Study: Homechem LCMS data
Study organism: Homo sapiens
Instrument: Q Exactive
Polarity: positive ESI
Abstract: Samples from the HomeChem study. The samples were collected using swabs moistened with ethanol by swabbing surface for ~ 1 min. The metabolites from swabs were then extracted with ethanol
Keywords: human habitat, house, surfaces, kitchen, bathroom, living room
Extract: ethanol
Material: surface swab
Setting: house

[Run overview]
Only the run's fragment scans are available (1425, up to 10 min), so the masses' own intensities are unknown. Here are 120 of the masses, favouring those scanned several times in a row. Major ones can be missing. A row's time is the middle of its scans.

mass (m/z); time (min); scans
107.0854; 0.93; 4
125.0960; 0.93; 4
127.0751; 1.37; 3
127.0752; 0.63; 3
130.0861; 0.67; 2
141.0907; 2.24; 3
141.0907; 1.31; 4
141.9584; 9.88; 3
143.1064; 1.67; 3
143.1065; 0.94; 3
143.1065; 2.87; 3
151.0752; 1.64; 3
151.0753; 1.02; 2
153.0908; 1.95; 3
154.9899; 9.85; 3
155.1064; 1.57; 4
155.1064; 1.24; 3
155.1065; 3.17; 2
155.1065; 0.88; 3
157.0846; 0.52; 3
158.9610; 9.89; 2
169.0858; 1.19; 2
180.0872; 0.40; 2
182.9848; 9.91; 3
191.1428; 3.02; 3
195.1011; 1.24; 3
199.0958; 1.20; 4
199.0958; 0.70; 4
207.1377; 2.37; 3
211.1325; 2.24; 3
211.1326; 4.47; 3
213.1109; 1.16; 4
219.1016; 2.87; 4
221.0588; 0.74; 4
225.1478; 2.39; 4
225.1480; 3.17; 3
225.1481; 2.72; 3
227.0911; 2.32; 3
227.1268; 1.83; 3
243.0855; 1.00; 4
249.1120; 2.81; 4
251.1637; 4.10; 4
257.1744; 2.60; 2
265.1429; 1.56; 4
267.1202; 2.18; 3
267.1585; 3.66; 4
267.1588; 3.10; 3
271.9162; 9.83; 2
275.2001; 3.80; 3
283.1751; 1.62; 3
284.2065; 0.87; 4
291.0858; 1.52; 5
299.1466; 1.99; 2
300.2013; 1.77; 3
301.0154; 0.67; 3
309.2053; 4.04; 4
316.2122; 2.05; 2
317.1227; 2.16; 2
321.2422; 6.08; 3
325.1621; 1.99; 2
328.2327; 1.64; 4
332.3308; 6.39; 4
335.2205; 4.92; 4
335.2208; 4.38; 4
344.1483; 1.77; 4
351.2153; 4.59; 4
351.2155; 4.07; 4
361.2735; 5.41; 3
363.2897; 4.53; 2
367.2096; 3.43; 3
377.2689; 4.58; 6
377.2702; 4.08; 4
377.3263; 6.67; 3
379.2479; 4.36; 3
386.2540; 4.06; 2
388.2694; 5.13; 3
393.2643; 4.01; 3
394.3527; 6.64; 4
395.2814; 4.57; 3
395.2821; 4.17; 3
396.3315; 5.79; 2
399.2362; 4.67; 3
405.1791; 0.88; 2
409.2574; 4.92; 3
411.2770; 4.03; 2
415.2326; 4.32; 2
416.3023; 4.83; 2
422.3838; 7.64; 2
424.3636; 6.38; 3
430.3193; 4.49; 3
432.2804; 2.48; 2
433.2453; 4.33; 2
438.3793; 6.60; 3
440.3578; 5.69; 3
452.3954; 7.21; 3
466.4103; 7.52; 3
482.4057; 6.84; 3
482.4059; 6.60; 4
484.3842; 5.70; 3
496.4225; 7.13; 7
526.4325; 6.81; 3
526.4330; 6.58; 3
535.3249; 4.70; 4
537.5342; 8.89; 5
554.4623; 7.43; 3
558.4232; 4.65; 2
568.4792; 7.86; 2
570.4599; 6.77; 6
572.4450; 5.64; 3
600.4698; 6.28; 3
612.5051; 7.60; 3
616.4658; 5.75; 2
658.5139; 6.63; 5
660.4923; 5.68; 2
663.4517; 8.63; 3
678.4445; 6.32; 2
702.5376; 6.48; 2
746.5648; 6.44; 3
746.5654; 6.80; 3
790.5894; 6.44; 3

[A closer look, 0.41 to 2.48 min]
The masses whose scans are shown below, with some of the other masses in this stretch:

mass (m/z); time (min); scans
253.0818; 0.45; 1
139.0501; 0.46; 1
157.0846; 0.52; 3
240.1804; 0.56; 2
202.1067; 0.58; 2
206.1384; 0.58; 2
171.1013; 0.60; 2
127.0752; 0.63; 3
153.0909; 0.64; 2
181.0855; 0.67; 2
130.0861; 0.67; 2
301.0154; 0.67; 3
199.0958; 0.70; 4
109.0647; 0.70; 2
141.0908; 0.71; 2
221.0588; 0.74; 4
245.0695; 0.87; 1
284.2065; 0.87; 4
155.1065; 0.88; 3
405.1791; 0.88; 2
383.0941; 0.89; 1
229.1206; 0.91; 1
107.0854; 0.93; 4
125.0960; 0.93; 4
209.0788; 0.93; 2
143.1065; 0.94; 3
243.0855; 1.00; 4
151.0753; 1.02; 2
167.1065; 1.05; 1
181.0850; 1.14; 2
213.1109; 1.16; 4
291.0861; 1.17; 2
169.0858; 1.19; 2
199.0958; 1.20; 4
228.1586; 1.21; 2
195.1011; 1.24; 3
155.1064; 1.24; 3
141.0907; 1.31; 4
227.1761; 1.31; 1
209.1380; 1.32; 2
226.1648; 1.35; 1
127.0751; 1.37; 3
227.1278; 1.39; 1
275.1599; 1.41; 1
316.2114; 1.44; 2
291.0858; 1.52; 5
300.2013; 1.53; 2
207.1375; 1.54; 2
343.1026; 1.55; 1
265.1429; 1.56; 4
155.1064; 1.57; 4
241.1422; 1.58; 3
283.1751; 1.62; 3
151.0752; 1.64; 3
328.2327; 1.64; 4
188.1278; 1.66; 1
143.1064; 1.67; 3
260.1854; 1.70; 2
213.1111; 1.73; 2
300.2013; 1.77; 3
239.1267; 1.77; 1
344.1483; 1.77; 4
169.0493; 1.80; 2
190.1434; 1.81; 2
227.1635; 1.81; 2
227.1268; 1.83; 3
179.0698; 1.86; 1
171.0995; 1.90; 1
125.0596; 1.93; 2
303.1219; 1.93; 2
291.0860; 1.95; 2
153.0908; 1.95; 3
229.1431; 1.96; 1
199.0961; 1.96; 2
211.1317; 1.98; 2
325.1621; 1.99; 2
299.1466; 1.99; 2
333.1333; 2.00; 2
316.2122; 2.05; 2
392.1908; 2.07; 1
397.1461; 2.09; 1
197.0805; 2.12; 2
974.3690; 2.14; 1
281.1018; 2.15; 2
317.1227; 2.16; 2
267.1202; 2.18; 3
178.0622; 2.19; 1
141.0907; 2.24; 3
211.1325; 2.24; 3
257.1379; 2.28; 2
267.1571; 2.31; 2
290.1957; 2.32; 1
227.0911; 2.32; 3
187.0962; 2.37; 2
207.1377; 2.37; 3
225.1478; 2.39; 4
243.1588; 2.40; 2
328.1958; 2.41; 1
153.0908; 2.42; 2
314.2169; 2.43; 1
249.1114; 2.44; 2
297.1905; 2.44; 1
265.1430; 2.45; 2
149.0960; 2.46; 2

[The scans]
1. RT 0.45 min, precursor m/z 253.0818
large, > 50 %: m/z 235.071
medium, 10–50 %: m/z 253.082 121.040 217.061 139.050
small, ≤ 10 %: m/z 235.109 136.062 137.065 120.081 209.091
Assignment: Likely formula C11H12N2O5 ([M+H]+, ion C11H13N2O5+). Confidence 0.93.
Possible structures for C11H12N2O5 [M+H]+ (probability): O=C(O)CCCC(=O)Nc1ncccc1C(=O)O (in silico): 0.15; something else: 0.85

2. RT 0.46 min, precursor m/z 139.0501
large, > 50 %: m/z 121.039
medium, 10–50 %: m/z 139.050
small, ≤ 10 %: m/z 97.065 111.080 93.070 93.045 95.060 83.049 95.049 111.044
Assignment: Assigned ions: 121.039 C6H5N2O+, 93.045 C5H5N2+. Composition C6H7N2O2+; not identified further. Confidence 1.00.

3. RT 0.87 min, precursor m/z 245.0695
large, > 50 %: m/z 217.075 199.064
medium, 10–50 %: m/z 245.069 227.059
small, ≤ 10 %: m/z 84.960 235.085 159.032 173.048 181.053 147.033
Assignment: Reads as metal adduct ion. Confidence 0.85.

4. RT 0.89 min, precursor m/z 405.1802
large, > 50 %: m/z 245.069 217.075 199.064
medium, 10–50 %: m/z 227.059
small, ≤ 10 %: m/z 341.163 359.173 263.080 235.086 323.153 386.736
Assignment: Tentative formulas, best first: C16H29N4O6S+ 0.17; C15H35O8P2+ 0.11.

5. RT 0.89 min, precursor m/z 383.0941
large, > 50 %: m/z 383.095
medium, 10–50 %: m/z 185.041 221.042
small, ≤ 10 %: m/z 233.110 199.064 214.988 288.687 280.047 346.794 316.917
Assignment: Composition C15H20NaO10+; not identified further.

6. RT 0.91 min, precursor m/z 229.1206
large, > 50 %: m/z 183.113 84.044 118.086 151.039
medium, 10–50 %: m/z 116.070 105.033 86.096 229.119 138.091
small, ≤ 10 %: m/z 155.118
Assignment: Fragments with one fitting formula: 86.096 C5H12N+. Often a marker: 86.096 (leucine or isoleucine immonium); isomers are possible.

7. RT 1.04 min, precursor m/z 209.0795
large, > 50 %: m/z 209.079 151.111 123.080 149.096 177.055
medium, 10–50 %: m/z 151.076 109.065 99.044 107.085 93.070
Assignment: Likely formula C11H12O4 ([M+H]+, ion C11H13O4+). This scan alone may not settle the call. Confidence 0.88.

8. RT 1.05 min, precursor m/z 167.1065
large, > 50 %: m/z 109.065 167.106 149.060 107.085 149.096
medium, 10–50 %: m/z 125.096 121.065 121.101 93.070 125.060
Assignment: Likely formula C10H14O2 ([M+H]+, ion C10H15O2+). Confidence 0.84.

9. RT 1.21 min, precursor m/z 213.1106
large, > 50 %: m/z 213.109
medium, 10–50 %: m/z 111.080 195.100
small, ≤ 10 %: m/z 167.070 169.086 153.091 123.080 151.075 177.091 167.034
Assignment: Neutral losses: H2O to 195.100, 2 H2O to 177.091, C2H4O2 to 153.091. Fragments with one fitting formula: 151.075 C9H11O2+, 123.080 C8H11O+, 111.080 C7H11O+.

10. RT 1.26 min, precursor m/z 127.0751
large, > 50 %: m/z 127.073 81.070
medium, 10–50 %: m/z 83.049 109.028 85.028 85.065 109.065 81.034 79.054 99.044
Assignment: Neutral losses: H2O to 109.065, C2H2O to 85.065, C3H6 to 85.028, CH2O2 to 81.070. Fragments with one fitting formula: 109.065 C7H9O+, 85.065 C5H9O+, 85.028 C4H5O2+, 83.049 C5H7O+, 81.070 C6H9+.

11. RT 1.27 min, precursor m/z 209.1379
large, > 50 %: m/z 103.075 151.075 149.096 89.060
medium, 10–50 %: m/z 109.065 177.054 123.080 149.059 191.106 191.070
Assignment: [M+H]+ of C9H20O5; a weak lead is COCCOCCOCCOCCO or something close to it.

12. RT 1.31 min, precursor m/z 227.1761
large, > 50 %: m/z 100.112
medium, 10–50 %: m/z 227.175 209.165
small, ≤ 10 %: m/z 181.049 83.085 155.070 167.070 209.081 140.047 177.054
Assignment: Peaks explained: 209.165 C12H21N2O+, 100.112 C6H14N+. [M+H]+ of C12H22N2O2; best candidate, uncertain: 1,8-diazacyclotetradecane-2,7-dione, O=C1CCCCC(=O)NCCCCCCN1. Confidence 0.63.
Possible structures for C12H22N2O2 [M+H]+ (probability): 1,8-diazacyclotetradecane-2,7-dione, O=C1CCCCC(=O)NCCCCCCN1: 0.63; something else: 0.37

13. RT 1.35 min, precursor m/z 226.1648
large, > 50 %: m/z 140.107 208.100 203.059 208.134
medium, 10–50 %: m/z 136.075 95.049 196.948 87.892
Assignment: Composition C9H24NO5+; not identified further. Another ion of the same compound would help confirm this.

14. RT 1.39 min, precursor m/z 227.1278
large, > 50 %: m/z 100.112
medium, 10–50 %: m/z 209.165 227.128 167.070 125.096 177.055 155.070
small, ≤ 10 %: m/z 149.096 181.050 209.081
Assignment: Likely formula C12H18O4 ([M+H]+, ion C12H19O4+).

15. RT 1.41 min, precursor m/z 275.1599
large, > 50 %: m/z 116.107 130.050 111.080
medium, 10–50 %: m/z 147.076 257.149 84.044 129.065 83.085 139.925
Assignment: Likely formula C12H22N2O5 ([M+H]+, ion C12H23N2O5+). Confidence 0.91.
Possible structures for C12H22N2O5 [M+H]+ (probability): N(2)-(3-hydroxy-3-methylhexanoyl)-glutamine, CCCC(C)(O)CC(=O)NC(CCC(N)=O)C(=O)O: 0.08; 5-amino-2-(3-hydroxyheptanoylamino)-5-oxopentanoic acid, CCCCC(O)CC(=O)NC(CCC(N)=O)C(=O)O (in silico): 0.03; NC(=O)CCC(NC(=O)CCCCCCO)C(=O)O (in silico): 0.03; something else: 0.86

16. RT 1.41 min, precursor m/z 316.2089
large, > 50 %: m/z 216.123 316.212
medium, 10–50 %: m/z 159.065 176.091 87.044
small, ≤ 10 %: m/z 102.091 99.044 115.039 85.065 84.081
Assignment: Fragments with one fitting formula: 115.039 C5H7O3+, 102.091 C5H12NO+, 99.044 C5H7O2+, 87.044 C4H7O2+, 85.065 C5H9O+.

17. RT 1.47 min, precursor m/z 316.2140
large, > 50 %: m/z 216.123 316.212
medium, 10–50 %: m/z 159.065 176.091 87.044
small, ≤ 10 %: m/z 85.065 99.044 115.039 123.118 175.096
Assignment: Fragments with one fitting formula: 115.039 C5H7O3+, 99.044 C5H7O2+, 87.044 C4H7O2+, 85.065 C5H9O+.

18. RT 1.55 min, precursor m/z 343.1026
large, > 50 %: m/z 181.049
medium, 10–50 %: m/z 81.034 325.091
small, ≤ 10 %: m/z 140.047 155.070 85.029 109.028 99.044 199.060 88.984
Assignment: [M+H-H2O]+ of C15H20O10; a weak lead is COc1cc(C(=O)OCC2OC(O)C(O)C(O)C2O)cc(OC)c1O or something close to it. Confidence 0.59. Likely class: Tannins.

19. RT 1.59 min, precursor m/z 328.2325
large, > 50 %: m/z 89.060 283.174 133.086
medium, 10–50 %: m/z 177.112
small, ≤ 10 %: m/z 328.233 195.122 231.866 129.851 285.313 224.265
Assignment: [M+NH4]+ of C14H30O7; best candidate, uncertain: CCOCCOCCOCCOCCOCCOCCO. Confidence 0.63. Likely class: Organooxygen compounds.
Possible structures for C14H30O7 [M+NH4]+ (probability): CCOCCOCCOCCOCCOCCOCCO: 0.63; something else: 0.37

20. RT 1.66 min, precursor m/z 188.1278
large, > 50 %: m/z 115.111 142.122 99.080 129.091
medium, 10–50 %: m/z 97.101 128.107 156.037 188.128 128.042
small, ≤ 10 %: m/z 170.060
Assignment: [M+H]+ of C9H17NO3; best candidate, uncertain: 2-amino-4-oxononanoic acid, CCCCCC(=O)CC(N)C(=O)O. Confidence 0.52. Likely class: Carboxylic acids and derivatives.
Possible structures for C9H17NO3 [M+H]+ (probability): 2-amino-4-oxononanoic acid, CCCCCC(=O)CC(N)C(=O)O: 0.52; something else: 0.48

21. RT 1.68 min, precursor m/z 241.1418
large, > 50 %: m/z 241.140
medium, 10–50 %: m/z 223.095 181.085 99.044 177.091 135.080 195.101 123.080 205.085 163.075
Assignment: Neutral losses: C2H6O to 195.101. Fragments with one fitting formula: 135.080 C9H11O+, 123.080 C8H11O+, 99.044 C5H7O2+.

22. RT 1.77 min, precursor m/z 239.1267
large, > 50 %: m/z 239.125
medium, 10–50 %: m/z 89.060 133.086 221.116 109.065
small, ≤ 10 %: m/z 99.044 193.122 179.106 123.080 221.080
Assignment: Tentative formulas, best first: C13H19O4+ 0.71. The first would be C13H18O4 as [M+H]+. Under C13H19O4+: assigned product ions: 133.086 C6H13O3+, 89.060 C4H9O2+. Neutral losses: H2O to 221.116, CH2O2 to 193.122, C2H4O2 to 179.106.

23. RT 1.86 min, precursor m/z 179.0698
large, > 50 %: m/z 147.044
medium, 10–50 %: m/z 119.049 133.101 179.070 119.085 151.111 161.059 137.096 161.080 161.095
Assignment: Peaks explained: 161.059 C10H9O2+, 147.044 C9H7O2+, 119.049 C8H7O+. [M+H]+ of C10H10O3; a weak lead is Methyl 4-hydroxycinnamate, COC(=O)C=Cc1ccc(O)cc1 or something close to it. Confidence 0.54.
Possible structures for C10H10O3 [M+H]+ (probability): Methyl 4-hydroxycinnamate, COC(=O)C=Cc1ccc(O)cc1: 0.34; Coniferyl aldehyde, COc1cc(C=CC=O)ccc1O: 0.07; something else: 0.59

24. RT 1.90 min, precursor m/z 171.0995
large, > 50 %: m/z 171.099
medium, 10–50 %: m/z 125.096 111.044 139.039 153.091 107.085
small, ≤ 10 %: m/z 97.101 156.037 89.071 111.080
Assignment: Fragments with one fitting formula: 125.096 C8H13O+, 111.080 C7H11O+, 111.044 C6H7O2+, 107.085 C8H11+, 97.101 C7H13+.

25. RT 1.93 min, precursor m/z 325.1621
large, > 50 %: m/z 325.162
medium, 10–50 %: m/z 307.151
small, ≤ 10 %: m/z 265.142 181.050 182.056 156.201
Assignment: Assigned ions: 307.151 C15H24NaO5+, 265.142 C15H21O4+. Ion formula probably C15H26NaO6+. Confidence 0.78.

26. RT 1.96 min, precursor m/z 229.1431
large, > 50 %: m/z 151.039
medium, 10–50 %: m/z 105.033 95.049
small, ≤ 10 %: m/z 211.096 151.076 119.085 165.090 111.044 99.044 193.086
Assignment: Composition C12H21O4+; not identified further. This scan alone may not settle the call. Some main peaks are unassigned, so the spectrum may be mixed.

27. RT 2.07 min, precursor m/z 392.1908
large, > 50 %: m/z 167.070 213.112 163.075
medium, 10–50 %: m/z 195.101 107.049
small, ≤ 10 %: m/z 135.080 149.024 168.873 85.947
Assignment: Fragments: 213.112 C11H17O4+, 167.070 C9H11O3+. [M+NH4]+ of C17H26O9; a weak lead is Dihydrosyringin, COc1cc(CCCO)cc(OC)c1OC1OC(CO)C(O)C(O)C1O or something close to it. Confidence 0.61. Likely class: Organooxygen compounds.

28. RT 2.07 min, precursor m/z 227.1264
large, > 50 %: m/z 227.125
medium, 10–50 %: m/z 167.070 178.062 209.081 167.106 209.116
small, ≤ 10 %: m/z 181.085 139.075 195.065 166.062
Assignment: Neutral losses: H2O to 209.116, C2H6O to 181.085, C2H4O2 to 167.106.

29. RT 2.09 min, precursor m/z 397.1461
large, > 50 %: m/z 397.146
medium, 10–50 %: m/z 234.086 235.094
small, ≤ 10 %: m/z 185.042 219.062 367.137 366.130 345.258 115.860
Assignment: Appears at about the same time as scan 27, and the two masses fit one molecule, C17H26O9, as [M+NH4]+ there and [M+Na]+ here. Assigned product ions: 367.137 C16H24NaO8+, 235.094 C11H16NaO4+, 219.062 C10H12NaO4+, 185.042 C6H10NaO5+. [M+Na]+ of C17H26O9; a weak lead is Dihydrosyringin, COc1cc(CCCO)cc(OC)c1OC1OC(CO)C(O)C(O)C1O or something close to it. Confidence 0.54. Likely class: Organooxygen compounds.

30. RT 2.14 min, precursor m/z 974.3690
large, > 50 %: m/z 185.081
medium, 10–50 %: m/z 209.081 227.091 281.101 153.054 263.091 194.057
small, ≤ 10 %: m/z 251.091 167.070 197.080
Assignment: Fragment formulas: 227.091 C11H15O5+, 209.081 C11H13O4+, 185.081 C9H13O4+. Ion formula probably C40H64NO26+. Confidence 0.67.

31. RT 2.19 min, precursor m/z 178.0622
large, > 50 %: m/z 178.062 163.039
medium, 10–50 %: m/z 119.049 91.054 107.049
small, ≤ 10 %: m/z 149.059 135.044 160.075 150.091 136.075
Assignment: Reads as calcium adduct ion (CaC4H14N2O3+). Confidence 0.57.

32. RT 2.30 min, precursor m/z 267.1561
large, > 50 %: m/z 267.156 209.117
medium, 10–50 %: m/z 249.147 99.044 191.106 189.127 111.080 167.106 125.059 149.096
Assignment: Ion formula probably C13H24NaO4+. This spectrum alone may not be enough to confirm it. Confidence 0.77.
Possible structures for C13H24O4 [M+Na]+ (probability): Brassylic acid, O=C(O)CCCCCCCCCCCC(=O)O: 0.26; CC(C)C(O)C1(C)CCC(C(=O)O)C(C)(C)O1: 0.04; something else: 0.70

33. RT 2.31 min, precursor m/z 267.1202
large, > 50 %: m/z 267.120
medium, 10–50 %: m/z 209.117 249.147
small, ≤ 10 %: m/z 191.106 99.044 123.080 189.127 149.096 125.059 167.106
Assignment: Likely formula C12H20O5 ([M+Na]+, ion C12H20NaO5+). Confidence 0.87.

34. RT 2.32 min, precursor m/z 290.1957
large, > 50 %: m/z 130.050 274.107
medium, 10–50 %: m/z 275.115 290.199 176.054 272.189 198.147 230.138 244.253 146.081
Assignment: Ion formula probably C14H28NO5+. Confidence 0.65.

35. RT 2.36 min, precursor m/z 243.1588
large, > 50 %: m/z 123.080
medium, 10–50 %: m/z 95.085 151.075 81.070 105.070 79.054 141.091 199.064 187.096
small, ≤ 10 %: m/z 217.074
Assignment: Likely formula C13H22O4 ([M+H]+, ion C13H23O4+). Confidence 0.87.

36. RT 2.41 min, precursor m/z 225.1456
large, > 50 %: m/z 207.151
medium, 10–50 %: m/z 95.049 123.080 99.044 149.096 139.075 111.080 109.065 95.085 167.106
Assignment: Elutes with scan 35, and together they fit one molecule, C13H22O4, as [M+H]+ there and [M+H-H2O]+ here. Going by this scan only: Fragments with one fitting formula: 149.096 C10H13O+.

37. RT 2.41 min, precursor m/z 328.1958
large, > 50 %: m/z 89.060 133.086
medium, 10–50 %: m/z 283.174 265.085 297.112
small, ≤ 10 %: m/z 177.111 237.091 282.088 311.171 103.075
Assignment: Fragment formulas: 283.174 C12H27O7+, 133.086 C6H13O3+, 89.060 C4H9O2+. [M+NH4]+ of C13H26O8, probably O=COCCOCCOCCOCCOCCOCCO. Confidence 0.71. Likely class: Carboxylic acids and derivatives.
Possible structures for C13H26O8 [M+NH4]+ (probability): O=COCCOCCOCCOCCOCCOCCO: 0.71; something else: 0.29

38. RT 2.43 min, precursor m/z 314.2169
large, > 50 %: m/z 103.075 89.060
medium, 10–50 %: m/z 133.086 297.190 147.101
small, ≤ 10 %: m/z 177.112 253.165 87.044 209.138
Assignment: Fragments: 103.075 C5H11O2+, 89.060 C4H9O2+. [M+NH4]+ of C13H28O7, probably hexaethylene glycol monomethyl ether, COCCOCCOCCOCCOCCOCCO. Confidence 0.80. Likely class: Organooxygen compounds.
Possible structures for C13H28O7 [M+NH4]+ (probability): hexaethylene glycol monomethyl ether, COCCOCCOCCOCCOCCOCCO: 0.80; something else: 0.20

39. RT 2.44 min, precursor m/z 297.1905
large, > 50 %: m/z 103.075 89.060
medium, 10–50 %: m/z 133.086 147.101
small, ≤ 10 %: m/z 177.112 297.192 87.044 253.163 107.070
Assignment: Comes out with scan 38, and the two masses fit one molecule, C13H28O7, as [M+NH4]+ there and [M+H]+ here. That would make the ion C13H29O7+.

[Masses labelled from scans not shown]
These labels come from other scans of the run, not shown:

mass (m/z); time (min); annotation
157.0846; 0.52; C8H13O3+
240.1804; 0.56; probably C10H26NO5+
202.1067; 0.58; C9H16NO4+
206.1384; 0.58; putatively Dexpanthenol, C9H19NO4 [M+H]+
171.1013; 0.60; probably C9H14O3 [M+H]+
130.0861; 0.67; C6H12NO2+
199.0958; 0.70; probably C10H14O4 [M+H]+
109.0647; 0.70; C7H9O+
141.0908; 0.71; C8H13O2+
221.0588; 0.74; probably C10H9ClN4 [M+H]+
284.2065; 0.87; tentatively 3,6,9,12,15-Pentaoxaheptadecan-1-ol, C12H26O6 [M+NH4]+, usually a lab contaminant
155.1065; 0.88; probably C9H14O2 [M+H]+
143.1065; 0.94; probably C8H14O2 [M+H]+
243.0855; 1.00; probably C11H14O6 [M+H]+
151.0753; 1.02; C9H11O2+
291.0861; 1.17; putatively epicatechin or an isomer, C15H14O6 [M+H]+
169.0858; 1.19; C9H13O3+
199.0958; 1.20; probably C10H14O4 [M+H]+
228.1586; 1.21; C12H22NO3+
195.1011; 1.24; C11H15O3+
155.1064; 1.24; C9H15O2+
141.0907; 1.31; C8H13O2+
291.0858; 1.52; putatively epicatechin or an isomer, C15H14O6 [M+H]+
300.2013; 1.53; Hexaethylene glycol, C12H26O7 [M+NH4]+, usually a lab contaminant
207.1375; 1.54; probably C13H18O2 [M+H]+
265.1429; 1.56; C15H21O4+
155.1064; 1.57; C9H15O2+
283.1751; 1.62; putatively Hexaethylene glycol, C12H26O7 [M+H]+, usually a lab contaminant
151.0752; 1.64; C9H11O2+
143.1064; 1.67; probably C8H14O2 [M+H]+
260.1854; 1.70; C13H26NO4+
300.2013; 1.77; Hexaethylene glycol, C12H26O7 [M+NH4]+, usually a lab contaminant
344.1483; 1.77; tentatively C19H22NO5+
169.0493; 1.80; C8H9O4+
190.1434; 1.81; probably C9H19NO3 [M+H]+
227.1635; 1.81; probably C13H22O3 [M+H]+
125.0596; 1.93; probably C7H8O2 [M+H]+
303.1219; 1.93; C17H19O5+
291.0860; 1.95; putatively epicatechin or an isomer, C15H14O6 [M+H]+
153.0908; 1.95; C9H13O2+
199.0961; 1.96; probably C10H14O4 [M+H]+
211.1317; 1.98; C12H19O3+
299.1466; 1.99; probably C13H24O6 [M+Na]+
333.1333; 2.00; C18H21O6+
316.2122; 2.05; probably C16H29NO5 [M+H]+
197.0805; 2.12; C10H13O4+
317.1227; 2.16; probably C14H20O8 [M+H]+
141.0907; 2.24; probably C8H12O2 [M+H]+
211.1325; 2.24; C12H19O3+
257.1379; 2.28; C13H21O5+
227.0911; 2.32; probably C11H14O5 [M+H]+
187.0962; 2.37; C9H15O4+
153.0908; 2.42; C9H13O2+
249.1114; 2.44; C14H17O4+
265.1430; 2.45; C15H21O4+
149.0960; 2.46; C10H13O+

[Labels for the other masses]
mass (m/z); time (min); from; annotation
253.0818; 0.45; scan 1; probably C11H12N2O5 [M+H]+
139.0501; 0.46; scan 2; C6H7N2O2+
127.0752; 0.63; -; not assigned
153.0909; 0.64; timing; probably [M+H-H2O]+ of the molecule that gives 171.1013 (C9H14O3)
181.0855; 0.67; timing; probably [M+H-H2O]+ of the molecule that gives 199.0958 (C10H14O4)
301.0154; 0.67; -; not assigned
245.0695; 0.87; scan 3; probably a metal adduct ion
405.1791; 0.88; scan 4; not assigned
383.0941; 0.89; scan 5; probably C15H20NaO10+
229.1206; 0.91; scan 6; not assigned
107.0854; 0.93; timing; probably [M+H-2H2O]+ of the molecule that gives 143.1065 (C8H14O2)
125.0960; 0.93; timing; probably [M+H-H2O]+ of the molecule that gives 143.1065 (C8H14O2)
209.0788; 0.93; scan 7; probably C11H12O4 [M+H]+
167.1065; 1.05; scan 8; probably C10H14O2 [M+H]+
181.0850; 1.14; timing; probably [M+H-H2O]+ of the molecule that gives 199.0958 (C10H14O4)
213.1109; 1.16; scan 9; not assigned
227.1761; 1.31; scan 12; tentatively 1,8-diazacyclotetradecane-2,7-dione, C12H22N2O2 [M+H]+, usually a lab contaminant
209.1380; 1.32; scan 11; tentatively COCCOCCOCCOCCO or an isomer, C9H20O5 [M+H]+, usually a lab contaminant
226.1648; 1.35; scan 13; probably C9H24NO5+
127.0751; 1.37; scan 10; not assigned
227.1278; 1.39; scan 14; probably C12H18O4 [M+H]+
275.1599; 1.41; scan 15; probably C12H22N2O5 [M+H]+
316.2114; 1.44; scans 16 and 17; not assigned
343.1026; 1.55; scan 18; tentatively COc1cc(C(=O)OCC2OC(O)C(O)C(O)C2O)cc(OC)c1O or an isomer, C15H20O10 [M+H-H2O]+
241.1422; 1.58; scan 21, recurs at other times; not assigned (perhaps background, or a peak's tail)
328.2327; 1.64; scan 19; tentatively CCOCCOCCOCCOCCOCCOCCO, C14H30O7 [M+NH4]+, usually a lab contaminant
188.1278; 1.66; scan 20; tentatively 2-amino-4-oxononanoic acid, C9H17NO3 [M+H]+
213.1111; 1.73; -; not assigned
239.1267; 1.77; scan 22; not assigned
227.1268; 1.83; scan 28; not assigned
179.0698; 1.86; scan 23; tentatively Methyl 4-hydroxycinnamate or an isomer, C10H10O3 [M+H]+
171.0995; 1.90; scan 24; not assigned
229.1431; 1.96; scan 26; probably C12H21O4+ (the spectrum may be mixed)
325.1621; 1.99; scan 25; tentatively C15H26NaO6+
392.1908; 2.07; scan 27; tentatively Dihydrosyringin or an isomer, C17H26O9 [M+NH4]+
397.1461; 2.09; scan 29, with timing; probably [M+Na]+ of the molecule that gives 392.1908 (tentatively Dihydrosyringin or an isomer)
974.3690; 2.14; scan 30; tentatively C40H64NO26+
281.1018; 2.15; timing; probably [M+H-2H2O]+ of the molecule that gives 317.1227 (C14H20O8)
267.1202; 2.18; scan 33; probably C12H20O5 [M+Na]+
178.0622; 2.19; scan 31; probably a calcium adduct ion
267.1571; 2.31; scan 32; tentatively C13H24NaO4+
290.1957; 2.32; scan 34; tentatively C14H28NO5+
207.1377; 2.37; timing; probably [M+H-2H2O]+ of the molecule that gives 243.1588 (C13H22O4)
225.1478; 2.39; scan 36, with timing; probably [M+H-H2O]+ of the molecule that gives 243.1588 (C13H22O4)
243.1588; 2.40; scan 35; probably C13H22O4 [M+H]+
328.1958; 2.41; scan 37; likely O=COCCOCCOCCOCCOCCOCCO, C13H26O8 [M+NH4]+, usually a lab contaminant
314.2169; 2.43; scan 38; likely hexaethylene glycol monomethyl ether, C13H28O7 [M+NH4]+, usually a lab contaminant
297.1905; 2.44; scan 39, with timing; probably [M+H]+ of the molecule that gives 314.2169 (likely hexaethylene glycol monomethyl ether), usually a lab contaminant

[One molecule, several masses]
- At 0.60 min, 2 masses probably come from one molecule, C9H14O3: 171.1013 [M+H]+ and 153.0909 [M+H-H2O]+.
- At 0.70 min, 2 masses probably come from one molecule, C10H14O4: 199.0958 [M+H]+ and 181.0855 [M+H-H2O]+.
- At 0.94 min, 3 masses probably come from one molecule, C8H14O2: 143.1065 [M+H]+, 125.0960 [M+H-H2O]+ and 107.0854 [M+H-2H2O]+.
- At 1.20 min, 2 masses probably come from one molecule, C10H14O4: 199.0958 [M+H]+ and 181.0850 [M+H-H2O]+.
- At 2.07 min, 2 masses probably come from one molecule, tentatively Dihydrosyringin or an isomer (C17H26O9): 392.1908 [M+NH4]+ and 397.1461 [M+Na]+.
- At 2.16 min, 2 masses probably come from one molecule, C14H20O8: 317.1227 [M+H]+ and 281.1018 [M+H-2H2O]+.
- At 2.40 min, 3 masses probably come from one molecule, C13H22O4: 243.1588 [M+H]+, 225.1478 [M+H-H2O]+ and 207.1377 [M+H-2H2O]+.
- At 2.43 min, 2 masses probably come from one molecule, likely hexaethylene glycol monomethyl ether (C13H28O7), usually a lab contaminant: 314.2169 [M+NH4]+ and 297.1905 [M+H]+.